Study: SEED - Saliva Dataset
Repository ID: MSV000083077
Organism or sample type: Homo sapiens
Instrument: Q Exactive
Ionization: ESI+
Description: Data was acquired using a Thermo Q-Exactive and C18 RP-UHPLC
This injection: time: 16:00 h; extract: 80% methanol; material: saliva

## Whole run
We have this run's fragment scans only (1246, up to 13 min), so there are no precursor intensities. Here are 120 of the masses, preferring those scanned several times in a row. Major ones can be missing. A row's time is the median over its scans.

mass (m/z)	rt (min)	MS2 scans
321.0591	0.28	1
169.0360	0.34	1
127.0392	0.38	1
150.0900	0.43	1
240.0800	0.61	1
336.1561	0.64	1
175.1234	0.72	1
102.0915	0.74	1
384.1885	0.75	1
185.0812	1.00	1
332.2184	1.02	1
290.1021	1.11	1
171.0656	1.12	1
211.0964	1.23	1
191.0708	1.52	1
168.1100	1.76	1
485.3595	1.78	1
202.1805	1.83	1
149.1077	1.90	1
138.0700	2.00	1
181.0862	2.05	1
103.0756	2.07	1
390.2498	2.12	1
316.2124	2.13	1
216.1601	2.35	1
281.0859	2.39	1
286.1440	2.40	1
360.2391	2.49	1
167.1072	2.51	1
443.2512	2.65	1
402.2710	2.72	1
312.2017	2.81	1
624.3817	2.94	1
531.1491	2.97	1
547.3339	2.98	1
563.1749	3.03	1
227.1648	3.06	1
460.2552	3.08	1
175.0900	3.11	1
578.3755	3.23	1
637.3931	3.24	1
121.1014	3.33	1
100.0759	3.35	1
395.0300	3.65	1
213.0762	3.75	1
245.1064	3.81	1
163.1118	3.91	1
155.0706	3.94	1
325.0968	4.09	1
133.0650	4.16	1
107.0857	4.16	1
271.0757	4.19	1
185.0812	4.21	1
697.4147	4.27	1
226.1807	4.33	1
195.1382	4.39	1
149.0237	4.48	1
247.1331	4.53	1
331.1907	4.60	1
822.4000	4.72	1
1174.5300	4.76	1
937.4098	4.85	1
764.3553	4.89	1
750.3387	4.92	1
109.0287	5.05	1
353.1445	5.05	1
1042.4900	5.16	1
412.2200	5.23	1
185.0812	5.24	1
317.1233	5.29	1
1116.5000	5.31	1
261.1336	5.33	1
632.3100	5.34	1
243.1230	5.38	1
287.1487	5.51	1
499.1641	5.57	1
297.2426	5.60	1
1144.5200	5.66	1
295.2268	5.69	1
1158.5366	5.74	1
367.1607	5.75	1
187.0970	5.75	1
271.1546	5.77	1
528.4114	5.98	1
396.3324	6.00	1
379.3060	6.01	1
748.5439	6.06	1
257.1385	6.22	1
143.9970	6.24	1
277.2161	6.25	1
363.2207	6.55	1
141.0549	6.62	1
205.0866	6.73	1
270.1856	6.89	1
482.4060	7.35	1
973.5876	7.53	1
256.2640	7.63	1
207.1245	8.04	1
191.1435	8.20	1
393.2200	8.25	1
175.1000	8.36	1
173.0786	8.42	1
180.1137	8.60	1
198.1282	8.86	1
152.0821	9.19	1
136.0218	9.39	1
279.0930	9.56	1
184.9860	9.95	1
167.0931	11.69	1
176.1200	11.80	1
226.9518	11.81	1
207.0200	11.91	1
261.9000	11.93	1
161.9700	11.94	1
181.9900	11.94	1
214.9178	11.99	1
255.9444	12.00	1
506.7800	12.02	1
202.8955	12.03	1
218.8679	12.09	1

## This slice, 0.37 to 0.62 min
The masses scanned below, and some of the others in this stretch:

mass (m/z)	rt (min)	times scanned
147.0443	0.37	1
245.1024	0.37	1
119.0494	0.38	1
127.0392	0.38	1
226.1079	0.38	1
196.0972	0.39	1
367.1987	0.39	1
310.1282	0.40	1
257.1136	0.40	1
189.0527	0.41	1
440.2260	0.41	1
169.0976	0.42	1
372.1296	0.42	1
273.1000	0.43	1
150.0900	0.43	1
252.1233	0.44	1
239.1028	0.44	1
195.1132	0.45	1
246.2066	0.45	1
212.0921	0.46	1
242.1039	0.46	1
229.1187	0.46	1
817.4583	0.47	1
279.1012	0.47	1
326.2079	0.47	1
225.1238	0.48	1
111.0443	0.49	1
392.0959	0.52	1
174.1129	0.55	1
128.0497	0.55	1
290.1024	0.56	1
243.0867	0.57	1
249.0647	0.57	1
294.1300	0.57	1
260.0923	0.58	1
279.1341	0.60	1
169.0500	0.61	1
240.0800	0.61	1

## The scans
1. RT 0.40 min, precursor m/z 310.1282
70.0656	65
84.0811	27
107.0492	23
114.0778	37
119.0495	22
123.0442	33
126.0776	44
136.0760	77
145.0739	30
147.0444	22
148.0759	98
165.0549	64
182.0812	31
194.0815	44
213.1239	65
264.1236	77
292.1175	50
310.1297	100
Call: Formula C15H19NO6 ([M+H]+), rings plus double bonds: 7. No structure assigned.
Assigned peaks:
70.0656: C4H8N+
84.0811: C5H10N+
107.0492: C7H7O+
119.0495: C8H7O+
123.0442: C7H7O2+
136.0760: C8H10NO+
147.0444: C9H7O2+
148.0759: C9H10NO+
165.0549: C9H9O3+
182.0812: C9H12NO3+
194.0815: C10H12NO3+
264.1236: C14H18NO4+
292.1175: C15H18NO5+
310.1297: C15H20NO6+ precursor

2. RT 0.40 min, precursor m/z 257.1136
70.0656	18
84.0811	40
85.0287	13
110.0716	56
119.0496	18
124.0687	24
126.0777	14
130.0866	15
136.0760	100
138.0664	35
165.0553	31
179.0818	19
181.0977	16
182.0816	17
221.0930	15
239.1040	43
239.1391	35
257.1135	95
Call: Tentative composition C11H17N2O5+. Estimated probability 0.77.
Ranked candidates for C11H13NO5 [M+NH4]+:
O=C(CO)NC(Cc1ccc(O)cc1)C(=O)O (0.26)
something else (0.74)
Assigned peaks:
70.0656: C4H8N+
84.0811: C5H10N+
85.0287: C4H5O2+
119.0496: C8H7O+
130.0866: C6H12NO2+
136.0760: C8H10NO+
165.0553: C9H9O3+
179.0818: C9H11N2O2+
181.0977: C9H13N2O2+
182.0816: C9H12NO3+
221.0930: C11H13N2O3+
239.1040: C11H15N2O4+
257.1135: C11H17N2O5+ precursor

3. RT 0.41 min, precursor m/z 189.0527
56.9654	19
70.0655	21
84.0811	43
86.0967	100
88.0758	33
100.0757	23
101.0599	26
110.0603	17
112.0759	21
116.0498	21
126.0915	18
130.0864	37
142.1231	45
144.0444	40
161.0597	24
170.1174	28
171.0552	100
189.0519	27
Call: Fragments with one fitting formula: 116.0498 C8H6N+, 112.0759 C6H10NO+, 110.0603 C6H8NO+, 101.0599 C5H9O2+, 84.0811 C5H10N+, 70.0655 C4H8N+. Possible markers: 84.0811 (lysine or pipecolate immonium), 70.0655 (proline immonium).

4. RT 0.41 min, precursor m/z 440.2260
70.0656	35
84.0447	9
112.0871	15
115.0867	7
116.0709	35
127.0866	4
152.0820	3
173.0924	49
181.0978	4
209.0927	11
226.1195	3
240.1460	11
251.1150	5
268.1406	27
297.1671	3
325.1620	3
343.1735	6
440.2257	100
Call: Likely formula C18H29N7O6 ([M+H]+, ion C18H30N7O6+). Estimated probability 1.00. Class: Polypeptides.
Ranked candidates for C18H29N7O6 [M+H]+:
N=C(N)NCCCC(NC(=O)C1CCC(=O)N1)C(=O)NCC(=O)N1CCCC1C(=O)O (in silico) (0.21)
something else (0.79)
Assigned peaks:
70.0656: C4H8N+
84.0447: C4H6NO+
112.0871: C5H10N3+
115.0867: C5H11N2O+
116.0709: C5H10NO2+
127.0866: C6H11N2O+
152.0820: C7H10N3O+
173.0924: C7H13N2O3+
181.0978: C9H13N2O2+
209.0927: C10H13N2O3+
226.1195: C10H16N3O3+
251.1150: C11H15N4O3+
268.1406: C11H18N5O3+
297.1671: C12H21N6O3+
325.1620: C13H21N6O4+
343.1735: C13H23N6O5+
440.2257: C18H30N7O6+ precursor

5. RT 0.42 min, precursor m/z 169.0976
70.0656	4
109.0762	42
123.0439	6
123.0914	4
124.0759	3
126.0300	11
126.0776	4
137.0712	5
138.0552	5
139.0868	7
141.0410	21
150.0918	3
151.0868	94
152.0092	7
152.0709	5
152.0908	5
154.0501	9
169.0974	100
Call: Likely formula C8H12N2O2 ([M+H]+, ion C8H13N2O2+). Estimated probability 0.84.
Assigned peaks:
109.0762: C6H9N2+
123.0439: C7H7O2+
123.0914: C7H11N2+
137.0712: C7H9N2O+
138.0552: C7H8NO2+
139.0868: C7H11N2O+
151.0868: C8H11N2O+
152.0709: C8H10NO2+
169.0974: C8H13N2O2+ precursor

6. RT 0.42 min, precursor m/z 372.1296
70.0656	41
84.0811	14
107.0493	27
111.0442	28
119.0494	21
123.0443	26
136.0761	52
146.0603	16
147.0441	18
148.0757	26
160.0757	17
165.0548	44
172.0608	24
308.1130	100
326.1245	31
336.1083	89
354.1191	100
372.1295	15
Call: Likely formula C16H21NO9 ([M+H]+, ion C16H22NO9+). Estimated probability 0.99.
Assigned peaks:
70.0656: C4H8N+
84.0811: C5H10N+
107.0493: C7H7O+
111.0442: C6H7O2+
119.0494: C8H7O+
123.0443: C7H7O2+
136.0761: C8H10NO+
146.0603: C9H8NO+
147.0441: C9H7O2+
148.0757: C9H10NO+
160.0757: C10H10NO+
165.0548: C9H9O3+
172.0608: C7H10NO4+
308.1130: C15H18NO6+
326.1245: C15H20NO7+
336.1083: C16H18NO7+
354.1191: C16H20NO8+
372.1295: C16H22NO9+ precursor

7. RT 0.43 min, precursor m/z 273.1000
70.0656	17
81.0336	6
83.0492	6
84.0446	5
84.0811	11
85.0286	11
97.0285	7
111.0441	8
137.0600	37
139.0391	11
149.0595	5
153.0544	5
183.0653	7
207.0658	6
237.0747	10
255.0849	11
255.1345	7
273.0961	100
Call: Formula candidates: C11H18N2O4P+, score 0.10. Fragments with one fitting formula: 85.0286 C4H5O2+, 84.0811 C5H10N+, 84.0446 C4H6NO+, 83.0492 C5H7O+, 81.0336 C5H5O+, 70.0656 C4H8N+. Possible markers: 84.0811 (lysine or pipecolate immonium), 70.0656 (proline immonium).

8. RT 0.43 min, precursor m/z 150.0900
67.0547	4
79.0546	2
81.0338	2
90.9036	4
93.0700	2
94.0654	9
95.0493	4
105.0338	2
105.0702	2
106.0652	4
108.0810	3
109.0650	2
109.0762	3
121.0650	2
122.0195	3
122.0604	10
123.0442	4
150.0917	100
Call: Likely formula C9H11NO ([M+H]+, ion C9H12NO+). Estimated probability 0.83.
Assigned peaks:
67.0547: C5H7+
79.0546: C6H7+
81.0338: C5H5O+
93.0700: C7H9+
94.0654: C6H8N+
95.0493: C6H7O+
105.0338: C7H5O+
105.0702: C8H9+
106.0652: C7H8N+
108.0810: C7H10N+
109.0650: C7H9O+
121.0650: C8H9O+
122.0604: C7H8NO+
150.0917: C9H12NO+ precursor

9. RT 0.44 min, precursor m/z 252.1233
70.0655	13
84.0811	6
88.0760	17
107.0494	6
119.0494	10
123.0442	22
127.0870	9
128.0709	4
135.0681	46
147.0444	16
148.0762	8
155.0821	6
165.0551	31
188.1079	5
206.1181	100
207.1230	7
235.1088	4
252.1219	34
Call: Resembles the [M+H]+ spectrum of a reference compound (CC(CO)NC(Cc1ccc(O)cc1)C(=O)O, m/z 240.1230); the precursor differs by +C. So [M+H]+ of C13H17NO4. The formula is firmer than the structure.
Assigned peaks:
88.0760: C4H10NO+
119.0494: C8H7O+
123.0442: C7H7O2+
135.0681: C8H9NO+•
147.0444: C9H7O2+
148.0762: C9H10NO+
165.0551: C9H9O3+
188.1079: C12H14NO+
206.1181: C12H16NO2+
252.1219: C13H18NO4+ precursor

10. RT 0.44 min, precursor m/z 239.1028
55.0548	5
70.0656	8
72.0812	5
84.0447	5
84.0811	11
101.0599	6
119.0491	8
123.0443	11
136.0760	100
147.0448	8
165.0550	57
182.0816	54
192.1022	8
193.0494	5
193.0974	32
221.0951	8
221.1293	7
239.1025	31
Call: Formula C11H14N2O4, ion [M+H]+. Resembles Gly-Tyr (NCC(=O)NC(Cc1ccc(O)cc1)C(=O)O) but not peak for peak; possibly an isomer.
Assigned peaks:
119.0491: C8H7O+
123.0443: C7H7O2+
136.0760: C8H10NO+
147.0448: C9H7O2+
165.0550: C9H9O3+
182.0816: C9H12NO3+
193.0974: C10H13N2O2+
239.1025: C11H15N2O4+ precursor

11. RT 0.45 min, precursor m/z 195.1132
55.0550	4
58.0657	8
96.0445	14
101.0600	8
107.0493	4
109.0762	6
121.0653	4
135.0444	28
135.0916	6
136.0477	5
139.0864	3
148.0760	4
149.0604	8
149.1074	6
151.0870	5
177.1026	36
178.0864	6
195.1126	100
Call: Ion formula C10H15N2O2+; adduct and structure open. Estimated probability 0.99.
Assigned peaks:
55.0550: C4H7+
58.0657: C3H8N+
96.0445: C5H6NO+
101.0600: C5H9O2+
107.0493: C7H7O+
109.0762: C6H9N2+
121.0653: C8H9O+
135.0444: C8H7O2+
135.0916: C8H11N2+
139.0864: C7H11N2O+
148.0760: C9H10NO+
149.0604: C9H9O2+
149.1074: C9H13N2+
151.0870: C8H11N2O+
177.1026: C10H13N2O+
178.0864: C10H12NO2+
195.1126: C10H15N2O2+ precursor

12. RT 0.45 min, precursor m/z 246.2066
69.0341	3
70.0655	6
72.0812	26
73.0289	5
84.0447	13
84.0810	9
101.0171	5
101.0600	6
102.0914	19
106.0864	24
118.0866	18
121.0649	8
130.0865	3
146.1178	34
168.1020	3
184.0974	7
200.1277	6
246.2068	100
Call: Ion formula C13H28NO3+; adduct and structure open. Estimated probability 0.99.
Ranked candidates for C13H27NO3 [M+H]+:
CC1(C)CC(O)CC(C)(C)N1CCOCCO (in silico) (0.13)
CC(C)(O)CON1C(C)(C)CC(O)CC1(C)C (0.04)
something else (0.83)
Assigned peaks:
69.0341: C4H5O+
70.0655: C4H8N+
72.0812: C4H10N+
73.0289: C3H5O2+
84.0447: C4H6NO+
84.0810: C5H10N+
101.0600: C5H9O2+
102.0914: C5H12NO+
106.0864: C4H12NO2+
118.0866: C5H12NO2+
121.0649: C8H9O+
130.0865: C6H12NO2+
146.1178: C7H16NO2+
246.2068: C13H28NO3+ precursor

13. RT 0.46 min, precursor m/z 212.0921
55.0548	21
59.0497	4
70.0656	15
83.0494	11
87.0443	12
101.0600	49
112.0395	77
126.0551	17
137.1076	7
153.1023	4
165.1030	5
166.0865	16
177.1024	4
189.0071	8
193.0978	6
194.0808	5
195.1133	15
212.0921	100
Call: Likely formula C10H13NO4 ([M+H]+, ion C10H14NO4+). Estimated probability 0.89.
Assigned peaks:
55.0548: C4H7+
59.0497: C3H7O+
70.0656: C4H8N+
83.0494: C5H7O+
87.0443: C4H7O2+
101.0600: C5H9O2+
112.0395: C5H6NO2+
126.0551: C6H8NO2+
166.0865: C9H12NO2+
194.0808: C10H12NO3+
212.0921: C10H14NO4+ precursor

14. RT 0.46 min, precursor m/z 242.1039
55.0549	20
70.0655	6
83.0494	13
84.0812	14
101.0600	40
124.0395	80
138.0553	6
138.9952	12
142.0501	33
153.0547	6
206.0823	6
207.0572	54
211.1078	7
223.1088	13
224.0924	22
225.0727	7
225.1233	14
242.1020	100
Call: Likely formula C11H15NO5 ([M+H]+, ion C11H16NO5+). Estimated probability 0.87.
Assigned peaks:
55.0549: C4H7+
70.0655: C4H8N+
83.0494: C5H7O+
84.0812: C5H10N+
101.0600: C5H9O2+
124.0395: C6H6NO2+
138.0553: C7H8NO2+
142.0501: C6H8NO3+
153.0547: C8H9O3+
206.0823: C11H12NO3+
224.0924: C11H14NO4+
242.1020: C11H16NO5+ precursor

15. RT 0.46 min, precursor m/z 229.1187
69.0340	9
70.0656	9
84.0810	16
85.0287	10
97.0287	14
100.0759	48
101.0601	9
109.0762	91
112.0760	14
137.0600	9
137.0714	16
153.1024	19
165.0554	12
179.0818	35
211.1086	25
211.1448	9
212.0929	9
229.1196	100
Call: Elutes with scan 13, and together they fit one molecule, C10H13NO4, as [M+H]+ there and [M+NH4]+ here. The ion is then C10H17N2O4+.
Ranked candidates for C10H16N2O4 [M+H]+:
Ophiocoramide, COC(C)C1NC(=O)C2(O)CCCN2C1=O (0.21)
something else (0.79)
Assigned peaks:
69.0340: C4H5O+
70.0656: C4H8N+
84.0810: C5H10N+
85.0287: C4H5O2+
97.0287: C5H5O2+
100.0759: C5H10NO+
101.0601: C5H9O2+
109.0762: C6H9N2+
112.0760: C6H10NO+
137.0600: C8H9O2+
137.0714: C7H9N2O+
153.1024: C8H13N2O+
165.0554: C9H9O3+
179.0818: C9H11N2O2+
211.1086: C10H15N2O3+
212.0929: C10H14NO4+
229.1196: C10H17N2O4+ precursor

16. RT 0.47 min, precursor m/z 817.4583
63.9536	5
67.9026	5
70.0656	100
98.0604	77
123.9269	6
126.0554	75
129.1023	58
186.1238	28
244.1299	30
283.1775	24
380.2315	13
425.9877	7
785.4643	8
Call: Likely formula C38H60N10O10 ([M+H]+, ion C38H61N10O10+). Estimated probability 0.85. Class: Polypeptides.
Assigned peaks:
70.0656: C4H8N+
98.0604: C5H8NO+
126.0554: C6H8NO2+
129.1023: C6H13N2O+
186.1238: C8H16N3O2+
244.1299: C10H18N3O4+
283.1775: C13H23N4O3+

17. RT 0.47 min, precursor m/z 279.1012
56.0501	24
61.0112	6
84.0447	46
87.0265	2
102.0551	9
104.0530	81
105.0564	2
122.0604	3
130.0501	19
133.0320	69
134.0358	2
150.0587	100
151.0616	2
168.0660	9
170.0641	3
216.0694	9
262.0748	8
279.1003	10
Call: Level 2: gamma-Glutamylmethionine | C10H18N2O5S | [M+H]+ | CSCCC(N=C(O)CCC(N)C(=O)O)C(=O)O.
Assigned peaks:
56.0501: C3H6N+
61.0112: C2H5S+
84.0447: C4H6NO+
87.0265: C4H7S+
102.0551: C4H8NO2+
104.0530: C4H10NS+
122.0604: C7H8NO+
130.0501: C5H8NO3+
133.0320: C5H9O2S+
150.0587: C5H12NO2S+
168.0660: C8H10NO3+
170.0641: C8H12NOS+
216.0694: C9H14NO3S+
262.0748: C10H16NO5S+
279.1003: C10H19N2O5S+ precursor

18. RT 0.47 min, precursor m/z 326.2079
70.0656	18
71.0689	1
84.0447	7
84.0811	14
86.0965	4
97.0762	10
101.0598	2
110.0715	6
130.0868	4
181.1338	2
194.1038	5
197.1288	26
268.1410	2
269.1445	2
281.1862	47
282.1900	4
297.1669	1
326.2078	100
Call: Likely formula C16H27N3O4 ([M+H]+, ion C16H28N3O4+). A better scan would help confirm this. Estimated probability 0.79.
Ranked candidates for C16H27N3O4 [M+H]+:
Ile-Pro-Pro, CCC(C)C(N)C(=O)N1CCCC1C(=O)N1CCCC1C(=O)O (0.40)
Leu-Pro-Pro, CC(C)CC(N)C(=O)N1CCCC1C(=O)N1CCCC1C(=O)O (0.09)
something else (0.51)
Assigned peaks:
70.0656: C4H8N+
84.0447: C4H6NO+
84.0811: C5H10N+
86.0965: C5H12N+
97.0762: C5H9N2+
101.0598: C5H9O2+
110.0715: C5H8N3+
130.0868: C6H12NO2+
181.1338: C10H17N2O+
197.1288: C10H17N2O2+
281.1862: C15H25N2O3+
326.2078: C16H28N3O4+ precursor

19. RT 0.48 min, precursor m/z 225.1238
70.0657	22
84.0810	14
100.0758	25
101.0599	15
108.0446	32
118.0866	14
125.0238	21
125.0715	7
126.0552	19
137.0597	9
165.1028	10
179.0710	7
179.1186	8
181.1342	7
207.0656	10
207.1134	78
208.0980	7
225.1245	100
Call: Ion formula C11H17N2O3+; adduct and structure open. Estimated probability 1.00.
Assigned peaks:
70.0657: C4H8N+
84.0810: C5H10N+
100.0758: C5H10NO+
101.0599: C5H9O2+
108.0446: C6H6NO+
118.0866: C5H12NO2+
125.0238: C6H5O3+
125.0715: C6H9N2O+
126.0552: C6H8NO2+
137.0597: C8H9O2+
165.1028: C9H13N2O+
179.0710: C10H11O3+
179.1186: C10H15N2O+
181.1342: C10H17N2O+
207.1134: C11H15N2O2+
208.0980: C11H14NO3+
225.1245: C11H17N2O3+ precursor

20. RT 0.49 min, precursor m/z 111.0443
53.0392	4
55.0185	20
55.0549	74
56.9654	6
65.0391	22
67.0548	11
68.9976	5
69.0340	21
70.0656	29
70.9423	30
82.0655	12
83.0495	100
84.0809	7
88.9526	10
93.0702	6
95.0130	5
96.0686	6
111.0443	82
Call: Neutral losses: CO to 83.0495, C2H2O to 69.0340, CO2 to 67.0548, CH2O2 to 65.0391. Fragments with one fitting formula: 95.0130 C5H3O2+, 83.0495 C5H7O+, 69.0340 C4H5O+, 67.0548 C5H7+, 65.0391 C5H5+, 55.0549 C4H7+, 55.0185 C3H3O+.

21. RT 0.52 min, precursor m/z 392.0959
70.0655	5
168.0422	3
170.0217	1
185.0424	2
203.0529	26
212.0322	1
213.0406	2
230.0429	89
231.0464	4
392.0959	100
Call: Likely formula C16H19NO9 ([M+Na]+, ion C16H19NNaO9+). Estimated probability 0.98.
Ranked candidates for C16H19NO9 [M+Na]+:
O=C(O)CC1(OC2OC(CO)C(O)C(O)C2O)C(=O)Nc2ccccc21 (0.16)
something else (0.84)
Assigned peaks:
70.0655: C4H8N+
203.0529: C6H12NaO6+
230.0429: C10H9NNaO4+
392.0959: C16H19NNaO9+ precursor

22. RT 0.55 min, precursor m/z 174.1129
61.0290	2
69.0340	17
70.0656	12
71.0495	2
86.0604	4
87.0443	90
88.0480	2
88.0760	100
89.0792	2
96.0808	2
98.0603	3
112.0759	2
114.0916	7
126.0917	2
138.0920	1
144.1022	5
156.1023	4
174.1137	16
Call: Level 3: related to the [M+H]+ ion of 3-hydroxybutyroyl alanine, CC(O)CC(=O)NC(C)C(=O)O, with +CH2 -O (-1.9793 Da). So [M+H]+ of C8H15NO3. Treat the relationship as a lead only.
Assigned peaks:
69.0340: C4H5O+
86.0604: C4H8NO+
87.0443: C4H7O2+
88.0760: C4H10NO+
96.0808: C6H10N+
98.0603: C5H8NO+
114.0916: C6H12NO+
156.1023: C8H14NO2+
174.1137: C8H16NO3+ precursor

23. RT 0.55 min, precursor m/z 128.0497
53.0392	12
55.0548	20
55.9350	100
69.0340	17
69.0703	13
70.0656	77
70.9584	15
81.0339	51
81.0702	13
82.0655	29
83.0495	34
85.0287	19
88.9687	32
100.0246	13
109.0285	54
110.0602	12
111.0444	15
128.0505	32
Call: Not annotated.

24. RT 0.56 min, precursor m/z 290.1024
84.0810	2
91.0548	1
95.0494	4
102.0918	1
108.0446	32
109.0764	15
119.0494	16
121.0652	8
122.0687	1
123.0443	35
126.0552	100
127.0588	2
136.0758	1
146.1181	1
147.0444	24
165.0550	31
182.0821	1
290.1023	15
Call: Likely formula C15H15NO5 ([M+H]+, ion C15H16NO5+). Estimated probability 0.86.
Assigned peaks:
108.0446: C6H6NO+
119.0494: C8H7O+
121.0652: C8H9O+
123.0443: C7H7O2+
126.0552: C6H8NO2+
147.0444: C9H7O2+
165.0550: C9H9O3+
290.1023: C15H16NO5+ precursor

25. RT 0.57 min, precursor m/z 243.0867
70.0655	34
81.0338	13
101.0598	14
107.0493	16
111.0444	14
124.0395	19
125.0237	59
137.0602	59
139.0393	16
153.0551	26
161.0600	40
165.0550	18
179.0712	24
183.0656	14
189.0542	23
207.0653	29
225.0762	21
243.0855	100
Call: Neutral losses: H2O to 225.0762, 2 H2O to 207.0653, 3 H2O to 189.0542, CH2O2 + H2O to 179.0712. Fragments with one fitting formula: 153.0551 C8H9O3+, 139.0393 C7H7O3+, 125.0237 C6H5O3+, 124.0395 C6H6NO2+, 111.0444 C6H7O2+, 107.0493 C7H7O+, 101.0598 C5H9O2+, 81.0338 C5H5O+, 70.0655 C4H8N+. Possible markers: 70.0655 (proline immonium).

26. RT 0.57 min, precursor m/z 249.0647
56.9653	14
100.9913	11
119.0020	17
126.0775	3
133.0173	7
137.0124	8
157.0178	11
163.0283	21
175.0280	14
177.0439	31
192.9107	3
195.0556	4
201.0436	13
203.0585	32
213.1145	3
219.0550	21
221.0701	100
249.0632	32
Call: Probably not a sample metabolite as such: calcium adduct ion, CaC8H17O6+. Estimated probability 0.88.

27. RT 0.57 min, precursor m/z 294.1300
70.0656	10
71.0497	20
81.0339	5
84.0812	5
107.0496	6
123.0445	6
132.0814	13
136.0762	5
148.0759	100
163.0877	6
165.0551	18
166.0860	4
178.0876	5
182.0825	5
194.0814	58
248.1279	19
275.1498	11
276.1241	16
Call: Formula candidates: C10H20N3O7+, score 0.38. Fragments with one fitting formula: 136.0762 C8H10NO+, 132.0814 C9H10N+, 123.0445 C7H7O2+, 107.0496 C7H7O+, 81.0339 C5H5O+, 71.0497 C4H7O+, 70.0656 C4H8N+.

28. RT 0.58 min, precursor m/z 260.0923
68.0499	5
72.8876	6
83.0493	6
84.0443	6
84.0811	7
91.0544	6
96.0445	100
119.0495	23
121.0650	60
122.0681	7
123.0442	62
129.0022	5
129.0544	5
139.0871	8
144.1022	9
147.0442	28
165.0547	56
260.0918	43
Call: Likely formula C14H14NO4 ([M]+, ion C14H14NO4+). Estimated probability 0.89.
Ranked candidates for C14H14NO4 [M]+:
O=C(O)C(Cc1ccc(O)cc1)[n+]1cccc(O)c1 (in silico) (0.22)
something else (0.78)
Assigned peaks:
68.0499: C4H6N+
83.0493: C5H7O+
84.0443: C4H6NO+
91.0544: C7H7+
96.0445: C5H6NO+
119.0495: C8H7O+
121.0650: C8H9O+
123.0442: C7H7O2+
129.0544: C6H9O3+
147.0442: C9H7O2+
165.0547: C9H9O3+
260.0918: C14H14NO4+ precursor

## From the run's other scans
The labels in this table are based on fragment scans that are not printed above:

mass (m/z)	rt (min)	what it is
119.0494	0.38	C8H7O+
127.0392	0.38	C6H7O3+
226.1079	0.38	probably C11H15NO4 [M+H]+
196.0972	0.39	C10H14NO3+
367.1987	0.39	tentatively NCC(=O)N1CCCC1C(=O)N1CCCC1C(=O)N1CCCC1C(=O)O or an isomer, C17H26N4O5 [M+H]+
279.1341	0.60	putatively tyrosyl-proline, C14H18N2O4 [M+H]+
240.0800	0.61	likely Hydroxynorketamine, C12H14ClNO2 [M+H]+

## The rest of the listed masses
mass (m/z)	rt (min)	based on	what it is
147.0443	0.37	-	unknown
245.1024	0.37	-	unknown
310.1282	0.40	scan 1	probably C15H19NO6 [M+H]+
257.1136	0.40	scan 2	tentatively C11H17N2O5+
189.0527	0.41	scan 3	unknown
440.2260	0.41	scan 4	probably C18H29N7O6 [M+H]+
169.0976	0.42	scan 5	probably C8H12N2O2 [M+H]+
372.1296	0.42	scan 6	probably C16H21NO9 [M+H]+
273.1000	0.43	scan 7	unknown
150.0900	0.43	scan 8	probably C9H11NO [M+H]+
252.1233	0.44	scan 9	probably C13H17NO4 [M+H]+
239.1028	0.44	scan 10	tentatively Gly-Tyr or an isomer, C11H14N2O4 [M+H]+
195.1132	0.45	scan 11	C10H15N2O2+
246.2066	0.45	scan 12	C13H28NO3+
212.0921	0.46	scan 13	probably C10H13NO4 [M+H]+
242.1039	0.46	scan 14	probably C11H15NO5 [M+H]+
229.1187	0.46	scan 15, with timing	probably [M+NH4]+ of the molecule that gives 212.0921 (C10H13NO4)
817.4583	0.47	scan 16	probably C38H60N10O10 [M+H]+
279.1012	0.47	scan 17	putatively gamma-Glutamylmethionine, C10H18N2O5S [M+H]+
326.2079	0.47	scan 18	probably C16H27N3O4 [M+H]+
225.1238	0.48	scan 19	C11H17N2O3+
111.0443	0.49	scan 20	unknown
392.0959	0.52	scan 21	probably C16H19NO9 [M+Na]+
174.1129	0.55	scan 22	probably C8H15NO3 [M+H]+
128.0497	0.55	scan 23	unknown
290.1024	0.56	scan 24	probably C15H15NO5 [M+H]+
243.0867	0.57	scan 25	unknown
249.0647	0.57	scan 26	probably a calcium adduct ion
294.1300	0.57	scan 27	unknown
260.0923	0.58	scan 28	probably C14H14NO4 [M]+
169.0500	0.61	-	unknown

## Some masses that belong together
- At 0.46 min, 2 masses probably come from one molecule, C10H13NO4: 212.0921 [M+H]+ and 229.1187 [M+NH4]+.